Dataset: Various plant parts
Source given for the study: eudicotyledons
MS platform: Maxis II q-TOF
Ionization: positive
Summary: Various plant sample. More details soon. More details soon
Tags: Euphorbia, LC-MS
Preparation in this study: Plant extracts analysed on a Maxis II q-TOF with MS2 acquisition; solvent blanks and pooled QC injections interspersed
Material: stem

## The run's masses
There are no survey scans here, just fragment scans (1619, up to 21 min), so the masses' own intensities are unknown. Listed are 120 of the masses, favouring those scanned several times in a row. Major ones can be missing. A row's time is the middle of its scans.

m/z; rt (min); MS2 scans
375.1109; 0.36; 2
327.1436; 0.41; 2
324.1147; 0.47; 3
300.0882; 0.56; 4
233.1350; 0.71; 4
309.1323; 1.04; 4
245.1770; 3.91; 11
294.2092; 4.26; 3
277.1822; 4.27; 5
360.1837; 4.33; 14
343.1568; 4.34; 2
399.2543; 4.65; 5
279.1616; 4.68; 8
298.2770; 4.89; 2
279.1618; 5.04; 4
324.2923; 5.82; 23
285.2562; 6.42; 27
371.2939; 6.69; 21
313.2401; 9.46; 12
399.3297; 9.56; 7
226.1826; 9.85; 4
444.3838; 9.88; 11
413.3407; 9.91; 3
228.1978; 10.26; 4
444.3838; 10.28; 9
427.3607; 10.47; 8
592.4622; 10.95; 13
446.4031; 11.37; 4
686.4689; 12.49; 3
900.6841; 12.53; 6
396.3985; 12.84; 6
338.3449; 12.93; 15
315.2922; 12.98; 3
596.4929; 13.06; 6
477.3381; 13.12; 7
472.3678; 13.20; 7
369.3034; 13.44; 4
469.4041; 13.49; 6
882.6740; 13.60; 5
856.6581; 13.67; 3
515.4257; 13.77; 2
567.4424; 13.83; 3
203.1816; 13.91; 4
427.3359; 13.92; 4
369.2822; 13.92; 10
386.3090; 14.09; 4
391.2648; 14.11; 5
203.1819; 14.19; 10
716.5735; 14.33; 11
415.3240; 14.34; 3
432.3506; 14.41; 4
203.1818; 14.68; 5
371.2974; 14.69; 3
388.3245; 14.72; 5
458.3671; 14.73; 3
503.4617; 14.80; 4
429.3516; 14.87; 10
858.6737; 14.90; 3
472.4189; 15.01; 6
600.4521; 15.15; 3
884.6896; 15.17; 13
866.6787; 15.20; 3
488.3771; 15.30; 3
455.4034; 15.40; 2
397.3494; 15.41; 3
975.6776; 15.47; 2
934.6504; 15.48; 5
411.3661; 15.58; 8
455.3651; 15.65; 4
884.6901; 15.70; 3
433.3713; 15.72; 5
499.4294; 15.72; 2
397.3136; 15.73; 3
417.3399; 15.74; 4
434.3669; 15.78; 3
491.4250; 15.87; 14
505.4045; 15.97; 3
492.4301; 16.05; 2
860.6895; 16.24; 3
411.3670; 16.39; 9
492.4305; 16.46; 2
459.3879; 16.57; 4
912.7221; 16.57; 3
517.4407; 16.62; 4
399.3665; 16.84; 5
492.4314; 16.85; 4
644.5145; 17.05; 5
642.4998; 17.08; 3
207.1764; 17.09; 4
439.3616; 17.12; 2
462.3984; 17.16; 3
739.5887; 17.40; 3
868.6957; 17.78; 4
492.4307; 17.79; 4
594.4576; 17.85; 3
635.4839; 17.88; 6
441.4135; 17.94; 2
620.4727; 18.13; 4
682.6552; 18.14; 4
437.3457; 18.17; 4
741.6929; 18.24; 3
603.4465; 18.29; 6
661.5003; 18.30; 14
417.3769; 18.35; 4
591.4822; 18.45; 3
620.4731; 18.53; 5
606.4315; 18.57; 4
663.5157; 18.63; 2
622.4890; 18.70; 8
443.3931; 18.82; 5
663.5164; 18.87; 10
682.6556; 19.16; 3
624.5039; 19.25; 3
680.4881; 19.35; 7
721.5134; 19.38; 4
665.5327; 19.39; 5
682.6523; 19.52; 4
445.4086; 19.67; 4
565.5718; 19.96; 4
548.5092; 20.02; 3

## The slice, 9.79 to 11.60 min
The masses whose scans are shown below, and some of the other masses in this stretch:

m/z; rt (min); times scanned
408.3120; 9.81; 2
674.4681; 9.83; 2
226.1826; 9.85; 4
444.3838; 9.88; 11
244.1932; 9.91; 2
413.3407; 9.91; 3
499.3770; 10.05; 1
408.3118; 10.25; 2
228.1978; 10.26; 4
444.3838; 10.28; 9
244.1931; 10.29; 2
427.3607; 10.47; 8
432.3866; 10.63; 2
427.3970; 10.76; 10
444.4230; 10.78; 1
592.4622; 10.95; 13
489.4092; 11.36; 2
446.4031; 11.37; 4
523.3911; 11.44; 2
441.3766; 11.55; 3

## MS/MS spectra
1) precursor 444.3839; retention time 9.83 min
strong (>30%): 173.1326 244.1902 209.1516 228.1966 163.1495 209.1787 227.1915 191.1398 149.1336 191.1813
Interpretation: Best ion formula, uncertain: C29H50NO2+. A better scan would help confirm this.
Assigned peaks: 163.1495: C12H19+; 173.1326: C13H17+; 191.1813: C14H23+; 209.1516: C13H21O2+; 228.1966: C13H26NO2+

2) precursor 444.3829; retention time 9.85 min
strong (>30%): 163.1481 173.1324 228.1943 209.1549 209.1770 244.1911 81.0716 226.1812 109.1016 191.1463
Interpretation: Best ion formula, uncertain: C29H50NO2+. A better scan would help confirm this.
Assigned peaks: 109.1016: C8H13+; 163.1481: C12H19+; 173.1324: C13H17+; 209.1549: C13H21O2+; 226.1812: C13H24NO2+; 228.1943: C13H26NO2+

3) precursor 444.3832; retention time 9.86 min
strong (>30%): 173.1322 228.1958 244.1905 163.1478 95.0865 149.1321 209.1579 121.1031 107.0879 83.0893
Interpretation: Best ion formula, uncertain: C29H50NO2+. A better scan would help confirm this.
Assigned peaks: 95.0865: C7H11+; 163.1478: C12H19+; 173.1322: C13H17+; 228.1958: C13H26NO2+

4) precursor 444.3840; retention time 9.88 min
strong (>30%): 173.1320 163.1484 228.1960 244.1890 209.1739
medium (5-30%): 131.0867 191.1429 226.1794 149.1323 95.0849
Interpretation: Best ion formula, uncertain: C29H50NO2+. A better scan would help confirm this.
Assigned peaks: 95.0849: C7H11+; 131.0867: C10H11+; 163.1484: C12H19+; 173.1320: C13H17+; 191.1429: C13H19O+; 226.1794: C13H24NO2+; 228.1960: C13H26NO2+

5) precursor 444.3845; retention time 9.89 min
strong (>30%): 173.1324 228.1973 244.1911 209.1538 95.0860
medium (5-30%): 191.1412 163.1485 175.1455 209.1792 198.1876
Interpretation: Best ion formula, uncertain: C29H50NO2+. A better scan would help confirm this.
Assigned peaks: 95.0860: C7H11+; 163.1485: C12H19+; 173.1324: C13H17+; 191.1412: C13H19O+; 209.1538: C13H21O2+; 228.1973: C13H26NO2+

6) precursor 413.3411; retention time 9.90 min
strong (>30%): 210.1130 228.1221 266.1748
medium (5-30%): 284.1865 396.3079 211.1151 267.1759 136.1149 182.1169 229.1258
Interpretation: Ion C23H45N2O4+, likely [M+NH4]+ of C23H41NO4; structure open.
Assigned peaks: 182.1169: C10H16NO2+; 210.1130: C11H16NO3+; 228.1221: C11H18NO4+; 284.1865: C15H26NO4+; 396.3079: C23H42NO4+

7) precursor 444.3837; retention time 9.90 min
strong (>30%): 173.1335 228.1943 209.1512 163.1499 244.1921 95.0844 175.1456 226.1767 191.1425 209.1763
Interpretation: Best ion formula, uncertain: C29H50NO2+. A better scan would help confirm this.
Assigned peaks: 95.0844: C7H11+; 173.1335: C13H17+; 191.1425: C13H19O+; 209.1512: C13H21O2+; 228.1943: C13H26NO2+

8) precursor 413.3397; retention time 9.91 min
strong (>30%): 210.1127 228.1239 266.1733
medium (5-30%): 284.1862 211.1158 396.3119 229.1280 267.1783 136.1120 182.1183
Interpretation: Ion C23H45N2O4+, likely [M+NH4]+ of C23H41NO4; structure open.
Assigned peaks: 136.1120: C9H14N+; 182.1183: C10H16NO2+; 210.1127: C11H16NO3+; 228.1239: C11H18NO4+; 284.1862: C15H26NO4+; 396.3119: C23H42NO4+

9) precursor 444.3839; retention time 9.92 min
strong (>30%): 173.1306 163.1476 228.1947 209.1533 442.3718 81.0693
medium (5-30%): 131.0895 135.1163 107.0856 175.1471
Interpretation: Best ion formula, uncertain: C29H50NO2+. A better scan would help confirm this.
Assigned peaks: 81.0693: C6H9+; 107.0856: C8H11+; 135.1163: C10H15+; 163.1476: C12H19+; 173.1306: C13H17+; 175.1471: C13H19+; 209.1533: C13H21O2+; 228.1947: C13H26NO2+

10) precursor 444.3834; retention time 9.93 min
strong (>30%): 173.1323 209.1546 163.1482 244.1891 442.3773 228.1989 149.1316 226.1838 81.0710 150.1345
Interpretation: Best ion formula, uncertain: C29H50NO2+. Some main peaks are unassigned, so the spectrum may be mixed.

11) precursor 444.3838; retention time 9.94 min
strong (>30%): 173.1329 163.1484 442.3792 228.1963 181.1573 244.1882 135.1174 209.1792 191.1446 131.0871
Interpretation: Best ion formula, uncertain: C29H50NO2+. A better scan would help confirm this.

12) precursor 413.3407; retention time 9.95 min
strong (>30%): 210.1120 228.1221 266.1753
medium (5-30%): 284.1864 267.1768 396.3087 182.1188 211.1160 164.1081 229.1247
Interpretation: Ion C23H45N2O4+, likely [M+NH4]+ of C23H41NO4; structure open.
Assigned peaks: 164.1081: C10H14NO+; 182.1188: C10H16NO2+; 210.1120: C11H16NO3+; 228.1221: C11H18NO4+; 284.1864: C15H26NO4+; 396.3087: C23H42NO4+

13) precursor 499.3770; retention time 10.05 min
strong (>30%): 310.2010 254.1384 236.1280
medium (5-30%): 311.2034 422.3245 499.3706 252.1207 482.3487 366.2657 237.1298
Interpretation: Best ion formula, uncertain: C32H51O4+. A better scan would help confirm this. Some main peaks are unassigned, so the spectrum may be mixed.

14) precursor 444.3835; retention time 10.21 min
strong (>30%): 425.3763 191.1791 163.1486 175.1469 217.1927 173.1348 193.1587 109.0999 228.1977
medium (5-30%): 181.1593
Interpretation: Best ion formula, uncertain: C29H50NO2+. This ion alone may not settle the call.
Assigned peaks: 109.0999: C8H13+; 163.1486: C12H19+; 175.1469: C13H19+; 181.1593: C12H21O+; 191.1791: C14H23+; 193.1587: C13H21O+; 217.1927: C16H25+; 228.1977: C13H26NO2+

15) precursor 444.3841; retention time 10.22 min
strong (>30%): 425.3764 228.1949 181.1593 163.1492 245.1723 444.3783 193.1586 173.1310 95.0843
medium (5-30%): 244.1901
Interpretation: Best ion formula, uncertain: C29H50NO2+. This ion alone may not settle the call.
Assigned peaks: 95.0843: C7H11+; 163.1492: C12H19+; 173.1310: C13H17+; 181.1593: C12H21O+; 193.1586: C13H21O+; 228.1949: C13H26NO2+; 444.3783: C29H50NO2+ precursor

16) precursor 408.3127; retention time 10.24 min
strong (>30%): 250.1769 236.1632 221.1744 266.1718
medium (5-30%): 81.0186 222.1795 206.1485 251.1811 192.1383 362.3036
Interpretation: Neutral losses: CH2O2 to 362.3036. Candidate ion formulas, none certain: C24H42NO4+ 0.70. If right, neutral C24H41NO4, [M+H]+. If C24H42NO4+: assigned product ions: 362.3036 C23H40NO2+, 266.1718 C15H24NO3+, 250.1769 C15H24NO2+, 236.1632 C14H22NO2+, 221.1744 C11H25O4+, 192.1383 C12H18NO+. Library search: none.

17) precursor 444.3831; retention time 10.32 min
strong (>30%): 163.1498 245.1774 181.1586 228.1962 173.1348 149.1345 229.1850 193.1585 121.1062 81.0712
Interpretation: Ion formula C29H50NO2+; adduct and structure open. A better scan would help confirm this.

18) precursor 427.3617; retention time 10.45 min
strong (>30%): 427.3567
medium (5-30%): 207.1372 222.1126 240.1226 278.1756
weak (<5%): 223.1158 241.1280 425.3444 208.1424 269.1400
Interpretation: Best ion formula, uncertain: C29H47O2+. A better scan would help confirm this.

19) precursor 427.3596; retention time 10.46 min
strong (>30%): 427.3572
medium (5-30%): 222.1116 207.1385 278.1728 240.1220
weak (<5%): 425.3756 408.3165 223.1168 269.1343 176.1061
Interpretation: Best ion formula, uncertain: C29H47O2+. A better scan would help confirm this.

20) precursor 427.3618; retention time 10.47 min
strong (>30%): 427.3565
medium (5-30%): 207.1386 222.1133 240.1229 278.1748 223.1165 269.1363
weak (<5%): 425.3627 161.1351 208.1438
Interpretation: Best ion formula, uncertain: C29H47O2+. A better scan would help confirm this.

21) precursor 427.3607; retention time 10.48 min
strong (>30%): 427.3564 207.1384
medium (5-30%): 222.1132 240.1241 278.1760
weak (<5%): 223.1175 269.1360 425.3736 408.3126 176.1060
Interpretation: Best ion formula, uncertain: C29H47O2+. A better scan would help confirm this.

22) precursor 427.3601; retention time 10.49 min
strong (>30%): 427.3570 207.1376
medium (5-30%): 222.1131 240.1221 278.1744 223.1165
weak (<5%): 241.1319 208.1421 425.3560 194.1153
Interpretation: Best ion formula, uncertain: C29H47O2+. A better scan would help confirm this.

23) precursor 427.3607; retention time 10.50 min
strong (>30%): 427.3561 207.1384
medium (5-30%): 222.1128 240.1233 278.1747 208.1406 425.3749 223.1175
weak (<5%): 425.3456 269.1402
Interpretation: Best ion formula, uncertain: C29H47O2+. A better scan would help confirm this.

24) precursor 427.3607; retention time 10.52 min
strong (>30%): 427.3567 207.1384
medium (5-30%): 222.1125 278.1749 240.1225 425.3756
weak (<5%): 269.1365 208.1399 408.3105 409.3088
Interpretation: Best ion formula, uncertain: C29H47O2+. A better scan would help confirm this.

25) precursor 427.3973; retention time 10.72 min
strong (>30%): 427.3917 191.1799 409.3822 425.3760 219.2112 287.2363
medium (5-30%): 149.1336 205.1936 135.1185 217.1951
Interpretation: Ion C30H51O+, likely [M+H]+ of C30H50O; structure open. Class: Prenol lipids.
Assigned peaks: 191.1799: C14H23+; 205.1936: C15H25+; 217.1951: C16H25+; 219.2112: C16H27+; 287.2363: C20H31O+; 409.3822: C30H49+; 427.3917: C30H51O+ precursor

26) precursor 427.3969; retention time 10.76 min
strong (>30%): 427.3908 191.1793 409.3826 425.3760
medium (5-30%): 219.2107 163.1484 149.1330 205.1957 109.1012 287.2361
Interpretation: Ion C30H51O+, likely [M+H]+ of C30H50O; structure open.
Assigned peaks: 109.1012: C8H13+; 163.1484: C12H19+; 191.1793: C14H23+; 205.1957: C15H25+; 219.2107: C16H27+; 287.2361: C20H31O+; 409.3826: C30H49+; 427.3908: C30H51O+ precursor

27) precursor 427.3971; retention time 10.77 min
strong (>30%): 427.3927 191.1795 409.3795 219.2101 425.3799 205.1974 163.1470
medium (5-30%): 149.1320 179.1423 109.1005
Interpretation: Ion C30H51O+, likely [M+H]+ of C30H50O; structure open.
Assigned peaks: 109.1005: C8H13+; 163.1470: C12H19+; 179.1423: C12H19O+; 191.1795: C14H23+; 219.2101: C16H27+; 409.3795: C30H49+; 427.3927: C30H51O+ precursor

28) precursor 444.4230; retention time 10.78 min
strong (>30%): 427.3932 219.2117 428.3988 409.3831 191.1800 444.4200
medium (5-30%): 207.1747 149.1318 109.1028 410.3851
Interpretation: Best ion formula, uncertain: C30H54NO+. A better scan would help confirm this.
Assigned peaks: 109.1028: C8H13+; 191.1800: C14H23+; 207.1747: C14H23O+; 219.2117: C16H27+; 409.3831: C30H49+; 427.3932: C30H51O+; 444.4200: C30H54NO+ precursor
Ranked candidates for C30H50O [M+NH4]+: 0.18 beta-amyrin, CC1(C)CCC2(C)CCC3(C)C(=CCC4C5(C)CCC(O)C(C)(C)C5CCC43C)C2C1; 0.03 CC(C)C1=C2CCC3(C)C(CCC4C5(C)CCC(O)C(C)(C)C5CCC43C)C2(C)CC1; 0.79 not listed

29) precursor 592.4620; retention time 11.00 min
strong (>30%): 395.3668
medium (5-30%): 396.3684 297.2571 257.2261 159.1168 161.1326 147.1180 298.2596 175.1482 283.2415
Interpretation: Formula C35H58O6, ion [M+NH4]+. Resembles Stigmasterol glucoside (O1C(CO)C(O)C(O)C(O)C1OC1CCC2(C)C(=CCC3C2CCC2(C)C(C(C)C=CC(CC)C(C)C)CCC32)C1) but not peak for peak; possibly an isomer.
Assigned peaks: 147.1180: C11H15+; 159.1168: C12H15+; 161.1326: C12H17+; 175.1482: C13H19+; 257.2261: C19H29+; 283.2415: C21H31+; 297.2571: C22H33+; 395.3668: C29H47+

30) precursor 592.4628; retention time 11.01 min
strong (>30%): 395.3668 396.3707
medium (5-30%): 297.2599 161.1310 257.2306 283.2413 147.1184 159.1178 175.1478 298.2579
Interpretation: [M+NH4]+ of C35H58O6. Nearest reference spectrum Stigmasterol glucoside, CCC(C=CC(C)C1CCC2C3CC=C4CC(OC5OC(CO)C(O)C(O)C5O)CCC4(C)C3CCC12C)C(C)C; the fit is partial, so an isomer is as likely.
Assigned peaks: 147.1184: C11H15+; 159.1178: C12H15+; 161.1310: C12H17+; 175.1478: C13H19+; 283.2413: C21H31+; 297.2599: C22H33+; 395.3668: C29H47+

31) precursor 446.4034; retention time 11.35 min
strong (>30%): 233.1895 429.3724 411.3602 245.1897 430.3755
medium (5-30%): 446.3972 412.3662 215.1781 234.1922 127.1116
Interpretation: Ion C29H52NO2+, likely [M+NH4]+ of C29H48O2; structure open.
Assigned peaks: 127.1116: C8H15O+; 215.1781: C16H23+; 233.1895: C16H25O+; 245.1897: C17H25O+; 411.3602: C29H47O+; 429.3724: C29H49O2+; 446.3972: C29H52NO2+ precursor

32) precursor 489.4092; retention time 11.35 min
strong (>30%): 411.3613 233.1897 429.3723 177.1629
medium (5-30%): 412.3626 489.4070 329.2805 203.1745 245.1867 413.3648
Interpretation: Neutral losses: C6H6 to 411.3613. Candidate ion formulas, none certain: C30H53N2O3+ 0.10. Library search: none.

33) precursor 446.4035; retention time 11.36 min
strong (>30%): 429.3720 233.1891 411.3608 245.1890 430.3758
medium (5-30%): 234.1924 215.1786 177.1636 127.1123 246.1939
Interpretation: Ion C29H52NO2+, likely [M+NH4]+ of C29H48O2; structure open.
Assigned peaks: 127.1123: C8H15O+; 177.1636: C13H21+; 215.1786: C16H23+; 233.1891: C16H25O+; 245.1890: C17H25O+; 411.3608: C29H47O+; 429.3720: C29H49O2+

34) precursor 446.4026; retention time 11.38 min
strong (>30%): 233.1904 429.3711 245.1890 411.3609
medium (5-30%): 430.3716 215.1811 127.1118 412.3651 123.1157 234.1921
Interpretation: Ion C29H52NO2+, likely [M+NH4]+ of C29H48O2; structure open.
Assigned peaks: 123.1157: C9H15+; 127.1118: C8H15O+; 215.1811: C16H23+; 233.1904: C16H25O+; 245.1890: C17H25O+; 411.3609: C29H47O+; 429.3711: C29H49O2+

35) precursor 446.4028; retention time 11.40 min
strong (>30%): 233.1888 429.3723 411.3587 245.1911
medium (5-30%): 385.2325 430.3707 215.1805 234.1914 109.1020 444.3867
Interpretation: Ion formula C29H52NO2+; adduct and structure open.
Assigned peaks: 109.1020: C8H13+; 215.1805: C16H23+; 233.1888: C16H25O+; 245.1911: C17H25O+; 411.3587: C29H47O+; 429.3723: C29H49O2+; 430.3707: C28H48NO2+

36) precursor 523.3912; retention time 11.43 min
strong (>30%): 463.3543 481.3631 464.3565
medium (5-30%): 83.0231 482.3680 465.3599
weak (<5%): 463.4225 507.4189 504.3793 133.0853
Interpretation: Low-mass fragments fit 83.0231 C3H3N2O+. Candidate ion formulas, none certain: C30H55N2O3S+ 0.15. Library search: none.

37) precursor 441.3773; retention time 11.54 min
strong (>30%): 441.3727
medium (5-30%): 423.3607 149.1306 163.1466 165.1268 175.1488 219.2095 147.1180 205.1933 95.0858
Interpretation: Ion formula C30H49O2+; adduct and structure open.
Assigned peaks: 95.0858: C7H11+; 147.1180: C11H15+; 163.1466: C12H19+; 165.1268: C11H17O+; 175.1488: C13H19+; 205.1933: C15H25+; 219.2095: C16H27+; 423.3607: C30H47O+; 441.3727: C30H49O2+ precursor

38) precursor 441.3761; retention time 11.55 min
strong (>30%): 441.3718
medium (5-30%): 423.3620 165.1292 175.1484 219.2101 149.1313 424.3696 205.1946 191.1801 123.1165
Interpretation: Ion formula C30H49O2+; adduct and structure open.
Assigned peaks: 123.1165: C9H15+; 175.1484: C13H19+; 191.1801: C14H23+; 205.1946: C15H25+; 219.2101: C16H27+; 423.3620: C30H47O+; 441.3718: C30H49O2+ precursor

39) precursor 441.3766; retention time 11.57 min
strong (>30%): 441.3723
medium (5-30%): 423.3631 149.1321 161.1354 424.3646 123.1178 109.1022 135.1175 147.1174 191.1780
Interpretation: Ion formula C30H49O2+; adduct and structure open.
Assigned peaks: 109.1022: C8H13+; 123.1178: C9H15+; 135.1175: C10H15+; 147.1174: C11H15+; 191.1780: C14H23+; 423.3631: C30H47O+; 441.3723: C30H49O2+ precursor

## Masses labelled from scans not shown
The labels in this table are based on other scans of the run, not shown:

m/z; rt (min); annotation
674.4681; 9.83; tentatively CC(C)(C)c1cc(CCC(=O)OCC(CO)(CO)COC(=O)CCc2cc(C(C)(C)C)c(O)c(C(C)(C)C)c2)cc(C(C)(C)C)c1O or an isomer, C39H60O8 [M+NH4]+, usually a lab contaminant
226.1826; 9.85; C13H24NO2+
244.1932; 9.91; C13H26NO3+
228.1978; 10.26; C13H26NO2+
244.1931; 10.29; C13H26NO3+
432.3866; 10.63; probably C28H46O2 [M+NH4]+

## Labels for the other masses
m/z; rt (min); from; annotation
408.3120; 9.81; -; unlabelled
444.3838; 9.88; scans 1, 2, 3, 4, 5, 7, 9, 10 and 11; tentatively C29H50NO2+
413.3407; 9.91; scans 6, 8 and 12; probably C23H41NO4 [M+NH4]+
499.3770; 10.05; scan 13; tentatively C32H51O4+ (the spectrum may be mixed)
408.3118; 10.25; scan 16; unlabelled
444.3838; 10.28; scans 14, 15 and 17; tentatively C29H50NO2+
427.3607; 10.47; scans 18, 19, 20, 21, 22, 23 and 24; tentatively C29H47O2+
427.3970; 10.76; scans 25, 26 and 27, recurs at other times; probably C30H50O [M+H]+ (perhaps background, or a peak's tail)
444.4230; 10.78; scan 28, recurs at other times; tentatively C30H54NO+ (perhaps background, or a peak's tail)
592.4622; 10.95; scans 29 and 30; tentatively Stigmasterol glucoside or an isomer, C35H58O6 [M+NH4]+
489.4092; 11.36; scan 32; unlabelled
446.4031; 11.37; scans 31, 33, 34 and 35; probably C29H48O2 [M+NH4]+
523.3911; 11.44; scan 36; unlabelled
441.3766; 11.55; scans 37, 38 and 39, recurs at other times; C30H49O2+ (perhaps background, or a peak's tail)